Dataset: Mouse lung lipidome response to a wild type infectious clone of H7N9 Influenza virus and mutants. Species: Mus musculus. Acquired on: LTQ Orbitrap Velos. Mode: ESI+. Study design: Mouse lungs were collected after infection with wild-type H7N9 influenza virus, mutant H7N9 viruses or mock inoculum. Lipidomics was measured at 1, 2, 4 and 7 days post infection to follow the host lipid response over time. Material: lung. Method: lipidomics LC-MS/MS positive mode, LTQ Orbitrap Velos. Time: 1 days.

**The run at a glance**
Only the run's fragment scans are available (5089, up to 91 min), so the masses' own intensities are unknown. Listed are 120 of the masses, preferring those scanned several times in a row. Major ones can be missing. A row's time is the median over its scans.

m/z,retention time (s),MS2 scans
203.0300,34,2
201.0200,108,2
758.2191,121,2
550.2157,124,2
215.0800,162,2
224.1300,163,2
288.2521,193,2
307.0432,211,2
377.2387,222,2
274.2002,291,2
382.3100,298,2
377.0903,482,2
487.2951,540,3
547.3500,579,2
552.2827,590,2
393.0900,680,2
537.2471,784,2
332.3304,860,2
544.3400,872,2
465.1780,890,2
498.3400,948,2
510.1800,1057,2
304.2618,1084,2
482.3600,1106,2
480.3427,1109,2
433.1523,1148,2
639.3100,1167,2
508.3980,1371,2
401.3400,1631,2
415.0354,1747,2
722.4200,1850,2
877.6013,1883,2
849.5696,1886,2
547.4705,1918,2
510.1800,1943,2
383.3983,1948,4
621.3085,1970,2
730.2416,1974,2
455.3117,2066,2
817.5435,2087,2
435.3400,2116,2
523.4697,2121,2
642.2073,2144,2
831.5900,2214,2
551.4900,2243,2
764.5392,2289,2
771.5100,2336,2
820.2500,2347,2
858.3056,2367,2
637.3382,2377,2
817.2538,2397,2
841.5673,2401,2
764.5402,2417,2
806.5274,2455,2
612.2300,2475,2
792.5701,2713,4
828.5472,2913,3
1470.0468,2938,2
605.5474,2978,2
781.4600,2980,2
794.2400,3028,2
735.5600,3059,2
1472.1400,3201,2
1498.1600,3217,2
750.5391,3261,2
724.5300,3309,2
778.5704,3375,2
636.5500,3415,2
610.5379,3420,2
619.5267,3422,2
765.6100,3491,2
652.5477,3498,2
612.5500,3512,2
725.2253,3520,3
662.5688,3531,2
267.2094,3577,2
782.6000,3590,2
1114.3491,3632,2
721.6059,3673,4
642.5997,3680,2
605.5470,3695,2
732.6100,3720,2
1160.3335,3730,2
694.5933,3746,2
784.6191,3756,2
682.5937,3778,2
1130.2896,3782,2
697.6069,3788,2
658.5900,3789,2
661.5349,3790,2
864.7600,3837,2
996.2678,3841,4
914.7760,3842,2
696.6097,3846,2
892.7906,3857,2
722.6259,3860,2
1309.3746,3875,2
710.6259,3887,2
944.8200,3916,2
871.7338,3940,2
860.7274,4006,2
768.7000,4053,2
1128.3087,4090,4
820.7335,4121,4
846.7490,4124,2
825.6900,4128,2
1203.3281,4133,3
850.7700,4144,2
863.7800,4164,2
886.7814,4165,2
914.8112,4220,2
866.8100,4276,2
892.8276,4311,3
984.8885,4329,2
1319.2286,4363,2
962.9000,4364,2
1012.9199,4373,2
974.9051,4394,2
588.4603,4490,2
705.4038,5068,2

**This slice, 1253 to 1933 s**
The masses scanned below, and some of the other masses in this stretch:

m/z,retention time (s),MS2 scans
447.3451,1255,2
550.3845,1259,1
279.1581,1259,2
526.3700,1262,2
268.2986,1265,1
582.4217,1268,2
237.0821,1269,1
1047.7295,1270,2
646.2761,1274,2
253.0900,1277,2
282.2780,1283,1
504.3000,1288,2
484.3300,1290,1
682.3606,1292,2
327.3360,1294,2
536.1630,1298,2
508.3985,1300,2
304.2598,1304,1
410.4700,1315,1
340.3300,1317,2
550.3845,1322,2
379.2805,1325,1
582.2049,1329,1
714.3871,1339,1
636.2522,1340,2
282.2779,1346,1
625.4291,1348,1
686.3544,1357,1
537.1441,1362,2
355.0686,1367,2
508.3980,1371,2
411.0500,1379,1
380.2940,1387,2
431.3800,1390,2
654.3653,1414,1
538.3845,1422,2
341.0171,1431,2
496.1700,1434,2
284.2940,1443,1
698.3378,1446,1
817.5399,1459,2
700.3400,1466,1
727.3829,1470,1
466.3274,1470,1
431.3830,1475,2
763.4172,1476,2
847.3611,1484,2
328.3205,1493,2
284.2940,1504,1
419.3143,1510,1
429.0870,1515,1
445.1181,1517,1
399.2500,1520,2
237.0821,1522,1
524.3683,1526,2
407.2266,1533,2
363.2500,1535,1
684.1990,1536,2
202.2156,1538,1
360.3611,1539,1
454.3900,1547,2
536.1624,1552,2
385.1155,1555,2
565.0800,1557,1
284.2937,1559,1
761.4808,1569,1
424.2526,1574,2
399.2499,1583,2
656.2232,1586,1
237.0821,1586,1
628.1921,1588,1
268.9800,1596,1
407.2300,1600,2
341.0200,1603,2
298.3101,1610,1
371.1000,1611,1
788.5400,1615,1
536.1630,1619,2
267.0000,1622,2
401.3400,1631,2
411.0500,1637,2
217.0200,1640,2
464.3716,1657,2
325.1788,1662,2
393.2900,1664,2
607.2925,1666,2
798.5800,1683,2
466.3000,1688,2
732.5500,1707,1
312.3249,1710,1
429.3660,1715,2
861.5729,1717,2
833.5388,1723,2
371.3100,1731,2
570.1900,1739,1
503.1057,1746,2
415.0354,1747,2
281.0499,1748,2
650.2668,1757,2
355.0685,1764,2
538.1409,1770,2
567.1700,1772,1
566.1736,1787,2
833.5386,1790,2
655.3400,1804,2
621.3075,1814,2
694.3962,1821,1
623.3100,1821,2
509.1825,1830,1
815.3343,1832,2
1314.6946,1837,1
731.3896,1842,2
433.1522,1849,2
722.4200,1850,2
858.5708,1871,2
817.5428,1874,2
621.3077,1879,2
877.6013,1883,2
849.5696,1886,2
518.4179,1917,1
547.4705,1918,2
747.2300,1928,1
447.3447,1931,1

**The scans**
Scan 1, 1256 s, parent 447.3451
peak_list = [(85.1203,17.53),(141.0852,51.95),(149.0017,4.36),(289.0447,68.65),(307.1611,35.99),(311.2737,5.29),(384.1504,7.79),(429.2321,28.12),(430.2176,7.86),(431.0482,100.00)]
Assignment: Tentative composition C28H47O4+. Some main peaks are unassigned, so the spectrum may be mixed.

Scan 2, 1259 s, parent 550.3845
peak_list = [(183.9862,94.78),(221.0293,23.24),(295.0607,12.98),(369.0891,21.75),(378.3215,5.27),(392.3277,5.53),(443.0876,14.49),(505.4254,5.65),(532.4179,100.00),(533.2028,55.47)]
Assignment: Tentative composition C28H57NO7P+. Some main peaks are unassigned, so the spectrum may be mixed.

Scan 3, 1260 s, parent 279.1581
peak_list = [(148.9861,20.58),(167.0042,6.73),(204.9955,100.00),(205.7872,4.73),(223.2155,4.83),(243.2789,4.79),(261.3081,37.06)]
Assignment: The ion is C16H23O4+. This scan alone may not settle the call. Some main peaks are unassigned, so the spectrum may be mixed.

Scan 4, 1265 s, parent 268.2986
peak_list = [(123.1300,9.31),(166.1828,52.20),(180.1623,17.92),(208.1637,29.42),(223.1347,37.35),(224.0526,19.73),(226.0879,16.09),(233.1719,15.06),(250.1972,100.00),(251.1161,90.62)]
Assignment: Tentative composition C18H38N+. Some main peaks are unassigned, so the spectrum may be mixed.

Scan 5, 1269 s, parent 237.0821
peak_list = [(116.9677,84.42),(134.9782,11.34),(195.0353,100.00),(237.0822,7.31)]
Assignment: Reads as inorganic or metal-containing ion.

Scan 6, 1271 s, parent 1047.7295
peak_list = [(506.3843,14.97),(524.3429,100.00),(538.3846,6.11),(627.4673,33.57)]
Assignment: The ion is C52H109N2O14P2+. This scan alone may not settle the call. Some main peaks are unassigned, so the spectrum may be mixed.

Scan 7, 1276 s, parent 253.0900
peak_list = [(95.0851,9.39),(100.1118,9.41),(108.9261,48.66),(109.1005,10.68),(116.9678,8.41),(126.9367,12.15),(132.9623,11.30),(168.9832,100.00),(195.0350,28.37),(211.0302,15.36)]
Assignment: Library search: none. No confident formula. Small ions: 109.1005 C8H13+, 95.0851 C7H11+.

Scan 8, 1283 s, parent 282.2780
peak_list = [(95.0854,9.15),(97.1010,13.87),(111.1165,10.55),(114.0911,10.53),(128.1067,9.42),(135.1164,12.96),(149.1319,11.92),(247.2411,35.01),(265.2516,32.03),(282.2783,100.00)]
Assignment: A weak lead: FA 18:1 amide, C18H35NO, [M+H]+.
Peak formulas, by exact mass: 95.0854 C7H11+; 97.1010 C7H13+; 111.1165 C8H15+; 114.0911 C6H12NO+; 128.1067 C7H14NO+; 135.1164 C10H15+; 149.1319 C11H17+; 247.2411 C18H31+ loss of H2O + NH3; 265.2516 C18H33O+ loss of NH3; 282.2783 precursor

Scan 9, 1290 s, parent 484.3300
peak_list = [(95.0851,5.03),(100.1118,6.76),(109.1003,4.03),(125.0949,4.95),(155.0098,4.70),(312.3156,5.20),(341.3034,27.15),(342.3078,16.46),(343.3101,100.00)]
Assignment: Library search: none. No confident formula. Small ions: 100.1118 C6H14N+, 95.0851 C7H11+.

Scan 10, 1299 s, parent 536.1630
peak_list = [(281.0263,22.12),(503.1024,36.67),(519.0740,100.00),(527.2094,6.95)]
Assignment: Reads as siloxane background ion. This scan alone may not settle the call.

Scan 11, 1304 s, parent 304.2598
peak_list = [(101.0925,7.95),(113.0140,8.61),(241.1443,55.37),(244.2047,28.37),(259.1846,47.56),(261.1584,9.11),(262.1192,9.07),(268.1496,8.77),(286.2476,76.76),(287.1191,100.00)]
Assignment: Tentative composition C18H35NNaO+. This ion alone may not settle the call. Some main peaks are unassigned, so the spectrum may be mixed.

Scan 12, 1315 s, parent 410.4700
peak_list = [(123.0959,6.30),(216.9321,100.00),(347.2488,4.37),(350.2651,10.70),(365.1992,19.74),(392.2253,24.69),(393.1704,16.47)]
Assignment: Tentative composition C28H60N+.

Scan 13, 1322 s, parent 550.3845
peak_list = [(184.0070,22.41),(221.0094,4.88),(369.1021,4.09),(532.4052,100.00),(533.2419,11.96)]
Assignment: Tentative composition C28H57NO7P+. Some main peaks are unassigned, so the spectrum may be mixed.

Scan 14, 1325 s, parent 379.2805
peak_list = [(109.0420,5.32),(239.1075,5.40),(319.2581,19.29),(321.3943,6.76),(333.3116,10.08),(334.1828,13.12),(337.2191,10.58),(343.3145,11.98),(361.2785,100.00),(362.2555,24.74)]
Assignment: The ion is C21H40NaO4+. This ion alone may not settle the call. Some main peaks are unassigned, so the spectrum may be mixed.

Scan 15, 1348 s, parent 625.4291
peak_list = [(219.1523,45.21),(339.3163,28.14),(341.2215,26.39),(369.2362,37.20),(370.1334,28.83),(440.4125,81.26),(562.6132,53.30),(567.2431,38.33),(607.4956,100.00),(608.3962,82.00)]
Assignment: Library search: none. No confident formula.

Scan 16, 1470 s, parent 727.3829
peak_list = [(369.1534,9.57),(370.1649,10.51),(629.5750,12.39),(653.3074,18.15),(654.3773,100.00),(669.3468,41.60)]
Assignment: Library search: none. No confident formula.

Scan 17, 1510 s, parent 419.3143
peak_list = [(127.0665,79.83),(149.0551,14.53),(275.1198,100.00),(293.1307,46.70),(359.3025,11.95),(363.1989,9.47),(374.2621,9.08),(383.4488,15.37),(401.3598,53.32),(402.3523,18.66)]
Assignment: Tentative composition C26H43O4+. This scan alone may not settle the call. Some main peaks are unassigned, so the spectrum may be mixed.

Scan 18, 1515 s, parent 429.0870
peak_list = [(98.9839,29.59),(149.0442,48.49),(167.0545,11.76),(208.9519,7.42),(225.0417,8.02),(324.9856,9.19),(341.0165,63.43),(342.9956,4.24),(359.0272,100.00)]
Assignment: Reads as siloxane background ion.

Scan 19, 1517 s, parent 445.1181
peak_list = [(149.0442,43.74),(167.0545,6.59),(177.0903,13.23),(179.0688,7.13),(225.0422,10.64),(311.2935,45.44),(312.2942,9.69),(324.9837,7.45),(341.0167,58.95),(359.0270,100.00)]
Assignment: Reads as siloxane background ion.

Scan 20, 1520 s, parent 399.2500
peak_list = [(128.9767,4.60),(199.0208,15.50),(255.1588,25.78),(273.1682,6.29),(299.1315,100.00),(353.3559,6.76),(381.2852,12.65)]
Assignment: The ion is C18H40O7P+. This scan alone may not settle the call. Some main peaks are unassigned, so the spectrum may be mixed.

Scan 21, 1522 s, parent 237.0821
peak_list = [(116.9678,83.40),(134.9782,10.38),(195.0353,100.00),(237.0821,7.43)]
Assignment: Reads as inorganic or metal-containing ion.

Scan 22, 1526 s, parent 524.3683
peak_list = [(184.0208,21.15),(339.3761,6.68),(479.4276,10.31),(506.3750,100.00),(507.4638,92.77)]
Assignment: The ion is C26H55NO7P+. This scan alone may not settle the call. Some main peaks are unassigned, so the spectrum may be mixed.

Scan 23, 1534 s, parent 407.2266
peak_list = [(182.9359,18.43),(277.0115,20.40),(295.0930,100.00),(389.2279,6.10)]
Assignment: The ion is C20H39O4S2+. This scan alone may not settle the call. Some main peaks are unassigned, so the spectrum may be mixed.

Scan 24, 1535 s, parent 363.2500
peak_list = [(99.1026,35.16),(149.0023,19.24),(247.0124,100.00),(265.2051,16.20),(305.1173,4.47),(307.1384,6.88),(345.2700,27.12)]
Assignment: Tentative composition C22H35O4+. This scan alone may not settle the call. Some main peaks are unassigned, so the spectrum may be mixed.

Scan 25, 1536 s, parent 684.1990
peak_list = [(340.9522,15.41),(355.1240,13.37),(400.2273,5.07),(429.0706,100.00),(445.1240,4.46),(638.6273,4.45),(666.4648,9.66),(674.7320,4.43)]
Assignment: Reads as siloxane background ion. This scan alone may not settle the call.

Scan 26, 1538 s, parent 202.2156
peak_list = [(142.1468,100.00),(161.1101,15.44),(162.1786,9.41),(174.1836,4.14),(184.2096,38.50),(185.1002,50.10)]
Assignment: Tentative composition C12H28NO+. Some main peaks are unassigned, so the spectrum may be mixed.

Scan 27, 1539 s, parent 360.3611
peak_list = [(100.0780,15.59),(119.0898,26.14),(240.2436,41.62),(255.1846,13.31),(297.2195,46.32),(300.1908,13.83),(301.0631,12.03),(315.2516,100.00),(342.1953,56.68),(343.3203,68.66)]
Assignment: Tentative composition C25H46N+. Some main peaks are unassigned, so the spectrum may be mixed.

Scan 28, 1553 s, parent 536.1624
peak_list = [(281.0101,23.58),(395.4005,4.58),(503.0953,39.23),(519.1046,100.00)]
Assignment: Reads as siloxane background ion. This scan alone may not settle the call.

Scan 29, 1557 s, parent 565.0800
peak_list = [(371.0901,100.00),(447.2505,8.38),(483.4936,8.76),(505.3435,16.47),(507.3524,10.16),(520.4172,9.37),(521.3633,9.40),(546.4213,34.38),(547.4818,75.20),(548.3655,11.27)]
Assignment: [M+H]+ of C16H26N2O16P2; a weak lead is dTDP-D-glucose, Cc1cn(C2CC(O)C(COP(=O)(O)OP(=O)(O)OC3OC(CO)C(O)C(O)C3O)O2)c(=O)[nH]c1=O or something close to it.

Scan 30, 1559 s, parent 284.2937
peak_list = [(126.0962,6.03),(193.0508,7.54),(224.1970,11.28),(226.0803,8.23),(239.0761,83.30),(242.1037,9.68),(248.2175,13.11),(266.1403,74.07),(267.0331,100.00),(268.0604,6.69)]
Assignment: Tentative composition C18H38NO+. Some main peaks are unassigned, so the spectrum may be mixed.

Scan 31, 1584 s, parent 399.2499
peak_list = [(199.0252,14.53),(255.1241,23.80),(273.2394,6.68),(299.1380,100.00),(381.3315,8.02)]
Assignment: The ion is C18H40O7P+. This scan alone may not settle the call. Some main peaks are unassigned, so the spectrum may be mixed.

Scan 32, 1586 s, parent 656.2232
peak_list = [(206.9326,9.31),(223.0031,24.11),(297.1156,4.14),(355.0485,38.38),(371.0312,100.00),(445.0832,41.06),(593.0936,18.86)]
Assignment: Reads as siloxane background ion. This scan alone may not settle the call.

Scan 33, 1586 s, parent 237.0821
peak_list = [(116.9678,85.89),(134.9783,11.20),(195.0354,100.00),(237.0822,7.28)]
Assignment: Reads as inorganic or metal-containing ion.

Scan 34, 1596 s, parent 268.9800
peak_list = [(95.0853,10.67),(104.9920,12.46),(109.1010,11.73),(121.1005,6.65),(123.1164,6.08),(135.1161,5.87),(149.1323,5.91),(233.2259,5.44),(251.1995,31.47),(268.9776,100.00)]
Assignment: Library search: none. No confident formula.

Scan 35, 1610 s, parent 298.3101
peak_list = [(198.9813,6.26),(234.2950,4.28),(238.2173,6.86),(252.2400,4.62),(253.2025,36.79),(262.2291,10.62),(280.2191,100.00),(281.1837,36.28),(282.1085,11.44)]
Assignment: Tentative composition C19H40NO+. This scan alone may not settle the call. Some main peaks are unassigned, so the spectrum may be mixed.

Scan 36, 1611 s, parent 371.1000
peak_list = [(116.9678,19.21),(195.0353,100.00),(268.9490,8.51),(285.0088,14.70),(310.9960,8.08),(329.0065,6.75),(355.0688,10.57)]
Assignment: Reads as siloxane background ion. This scan alone may not settle the call.

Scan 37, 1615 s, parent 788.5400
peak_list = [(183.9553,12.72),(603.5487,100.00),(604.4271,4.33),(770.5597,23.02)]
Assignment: Tentative composition C42H79NO10P+.

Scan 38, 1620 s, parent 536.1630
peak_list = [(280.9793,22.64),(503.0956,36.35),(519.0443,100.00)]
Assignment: Reads as siloxane background ion. This scan alone may not settle the call.

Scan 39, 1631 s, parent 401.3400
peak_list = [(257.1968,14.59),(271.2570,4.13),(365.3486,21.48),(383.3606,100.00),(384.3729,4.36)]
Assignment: The ion is C27H45O2+. This scan alone may not settle the call. Some main peaks are unassigned, so the spectrum may be mixed.

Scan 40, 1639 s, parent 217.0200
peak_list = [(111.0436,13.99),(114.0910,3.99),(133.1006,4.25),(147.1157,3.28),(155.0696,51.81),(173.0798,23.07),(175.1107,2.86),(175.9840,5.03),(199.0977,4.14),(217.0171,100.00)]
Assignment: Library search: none. No confident formula.

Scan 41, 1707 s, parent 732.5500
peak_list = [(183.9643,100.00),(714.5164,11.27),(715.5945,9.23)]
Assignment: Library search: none. Ranked ion formulas (unconfirmed): C40H79NO8P+ 0.56. Top candidate: [M+H]+ of C40H78NO8P.

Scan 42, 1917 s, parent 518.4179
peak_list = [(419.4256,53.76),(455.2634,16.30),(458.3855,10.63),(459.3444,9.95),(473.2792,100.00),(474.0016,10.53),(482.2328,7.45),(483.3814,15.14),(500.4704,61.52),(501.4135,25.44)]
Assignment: Tentative composition C32H56NO4+. Some main peaks are unassigned, so the spectrum may be mixed.

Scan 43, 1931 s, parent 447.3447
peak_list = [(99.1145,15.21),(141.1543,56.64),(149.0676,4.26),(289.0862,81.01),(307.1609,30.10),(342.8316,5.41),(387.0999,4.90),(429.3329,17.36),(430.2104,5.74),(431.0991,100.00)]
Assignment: Tentative composition C28H47O4+. Some main peaks are unassigned, so the spectrum may be mixed.

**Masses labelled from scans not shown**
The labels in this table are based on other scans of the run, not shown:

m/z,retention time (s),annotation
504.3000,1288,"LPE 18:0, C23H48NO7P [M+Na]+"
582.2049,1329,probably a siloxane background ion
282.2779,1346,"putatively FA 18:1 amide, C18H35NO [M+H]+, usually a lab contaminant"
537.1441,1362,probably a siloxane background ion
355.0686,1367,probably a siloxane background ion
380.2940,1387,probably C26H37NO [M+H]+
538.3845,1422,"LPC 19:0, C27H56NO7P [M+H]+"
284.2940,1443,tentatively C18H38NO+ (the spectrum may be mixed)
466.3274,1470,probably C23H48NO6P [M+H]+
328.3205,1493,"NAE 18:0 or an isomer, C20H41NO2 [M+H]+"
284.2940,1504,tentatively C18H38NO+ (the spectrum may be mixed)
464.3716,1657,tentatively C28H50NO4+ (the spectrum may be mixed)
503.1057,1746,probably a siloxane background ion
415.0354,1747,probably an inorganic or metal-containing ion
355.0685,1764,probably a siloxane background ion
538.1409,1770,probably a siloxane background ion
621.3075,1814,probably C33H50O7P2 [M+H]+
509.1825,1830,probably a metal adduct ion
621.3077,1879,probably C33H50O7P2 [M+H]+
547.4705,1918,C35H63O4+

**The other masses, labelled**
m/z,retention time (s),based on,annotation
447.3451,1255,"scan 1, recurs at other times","tentatively C28H47O4+ (the spectrum may be mixed) (perhaps background, or a peak's tail)"
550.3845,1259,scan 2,tentatively C28H57NO7P+ (the spectrum may be mixed)
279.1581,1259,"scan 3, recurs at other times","probably C16H23O4+ (the spectrum may be mixed) (perhaps background, or a peak's tail)"
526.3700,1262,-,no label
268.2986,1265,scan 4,tentatively C18H38N+ (the spectrum may be mixed)
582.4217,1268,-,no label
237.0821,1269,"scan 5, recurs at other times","probably an inorganic or metal-containing ion (perhaps background, or a peak's tail)"
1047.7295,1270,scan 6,probably C52H109N2O14P2+ (the spectrum may be mixed)
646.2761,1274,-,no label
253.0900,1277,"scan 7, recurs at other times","no label (perhaps background, or a peak's tail)"
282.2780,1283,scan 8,"tentatively FA 18:1 amide, C18H35NO [M+H]+, usually a lab contaminant"
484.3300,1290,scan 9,no label
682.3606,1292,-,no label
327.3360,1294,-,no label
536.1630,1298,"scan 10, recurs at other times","probably a siloxane background ion (perhaps background, or a peak's tail)"
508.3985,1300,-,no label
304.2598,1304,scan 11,tentatively C18H35NNaO+ (the spectrum may be mixed)
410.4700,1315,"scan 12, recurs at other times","tentatively C28H60N+ (perhaps background, or a peak's tail)"
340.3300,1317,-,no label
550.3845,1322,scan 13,tentatively C28H57NO7P+ (the spectrum may be mixed)
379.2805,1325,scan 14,probably C21H40NaO4+ (the spectrum may be mixed)
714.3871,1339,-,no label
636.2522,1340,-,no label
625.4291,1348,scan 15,no label
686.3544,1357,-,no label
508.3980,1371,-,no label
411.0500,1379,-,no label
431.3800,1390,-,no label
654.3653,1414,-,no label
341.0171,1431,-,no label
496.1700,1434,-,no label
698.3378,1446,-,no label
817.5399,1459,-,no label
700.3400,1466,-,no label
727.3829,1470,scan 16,no label
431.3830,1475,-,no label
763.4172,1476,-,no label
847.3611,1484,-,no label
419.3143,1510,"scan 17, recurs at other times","tentatively C26H43O4+ (the spectrum may be mixed) (perhaps background, or a peak's tail)"
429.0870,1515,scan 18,probably a siloxane background ion
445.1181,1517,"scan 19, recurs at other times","probably a siloxane background ion (perhaps background, or a peak's tail)"
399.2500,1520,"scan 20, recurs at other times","probably C18H40O7P+ (the spectrum may be mixed) (perhaps background, or a peak's tail)"
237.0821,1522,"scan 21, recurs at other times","probably an inorganic or metal-containing ion (perhaps background, or a peak's tail)"
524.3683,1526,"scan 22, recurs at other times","probably C26H55NO7P+ (the spectrum may be mixed) (perhaps background, or a peak's tail)"
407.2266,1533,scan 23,probably C20H39O4S2+ (the spectrum may be mixed)
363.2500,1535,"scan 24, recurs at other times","tentatively C22H35O4+ (the spectrum may be mixed) (perhaps background, or a peak's tail)"
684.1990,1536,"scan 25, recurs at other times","probably a siloxane background ion (perhaps background, or a peak's tail)"
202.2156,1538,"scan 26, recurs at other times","tentatively C12H28NO+ (the spectrum may be mixed) (perhaps background, or a peak's tail)"
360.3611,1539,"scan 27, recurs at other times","tentatively C25H46N+ (the spectrum may be mixed) (perhaps background, or a peak's tail)"
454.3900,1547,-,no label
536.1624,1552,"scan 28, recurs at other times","probably a siloxane background ion (perhaps background, or a peak's tail)"
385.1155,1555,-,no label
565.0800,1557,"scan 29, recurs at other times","tentatively dTDP-D-glucose or an isomer, C16H26N2O16P2 [M+H]+ (perhaps background, or a peak's tail)"
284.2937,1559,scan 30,tentatively C18H38NO+ (the spectrum may be mixed)
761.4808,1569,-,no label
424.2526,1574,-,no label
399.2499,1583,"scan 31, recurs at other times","probably C18H40O7P+ (the spectrum may be mixed) (perhaps background, or a peak's tail)"
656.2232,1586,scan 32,probably a siloxane background ion
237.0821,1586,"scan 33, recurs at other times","probably an inorganic or metal-containing ion (perhaps background, or a peak's tail)"
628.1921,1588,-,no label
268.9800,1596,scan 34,no label
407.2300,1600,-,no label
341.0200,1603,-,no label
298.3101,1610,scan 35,tentatively C19H40NO+ (the spectrum may be mixed)
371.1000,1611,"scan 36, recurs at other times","probably a siloxane background ion (perhaps background, or a peak's tail)"
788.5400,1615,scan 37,tentatively C42H79NO10P+
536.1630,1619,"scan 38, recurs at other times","probably a siloxane background ion (perhaps background, or a peak's tail)"
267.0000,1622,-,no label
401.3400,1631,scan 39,probably C27H45O2+ (the spectrum may be mixed)
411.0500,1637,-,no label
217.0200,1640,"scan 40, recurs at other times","no label (perhaps background, or a peak's tail)"
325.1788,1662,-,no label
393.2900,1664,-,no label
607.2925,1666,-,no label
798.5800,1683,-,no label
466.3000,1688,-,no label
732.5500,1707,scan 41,no label
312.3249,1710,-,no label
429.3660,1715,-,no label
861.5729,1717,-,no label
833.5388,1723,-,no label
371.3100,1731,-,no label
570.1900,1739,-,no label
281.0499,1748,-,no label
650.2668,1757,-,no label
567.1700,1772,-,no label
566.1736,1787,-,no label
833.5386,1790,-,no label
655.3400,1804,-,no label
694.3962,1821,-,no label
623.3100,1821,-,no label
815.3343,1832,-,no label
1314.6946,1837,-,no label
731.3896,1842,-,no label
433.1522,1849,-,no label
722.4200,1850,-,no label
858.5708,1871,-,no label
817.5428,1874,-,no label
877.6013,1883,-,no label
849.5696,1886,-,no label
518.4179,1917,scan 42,tentatively C32H56NO4+ (the spectrum may be mixed)
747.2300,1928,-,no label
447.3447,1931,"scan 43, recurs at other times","tentatively C28H47O4+ (the spectrum may be mixed) (perhaps background, or a peak's tail)"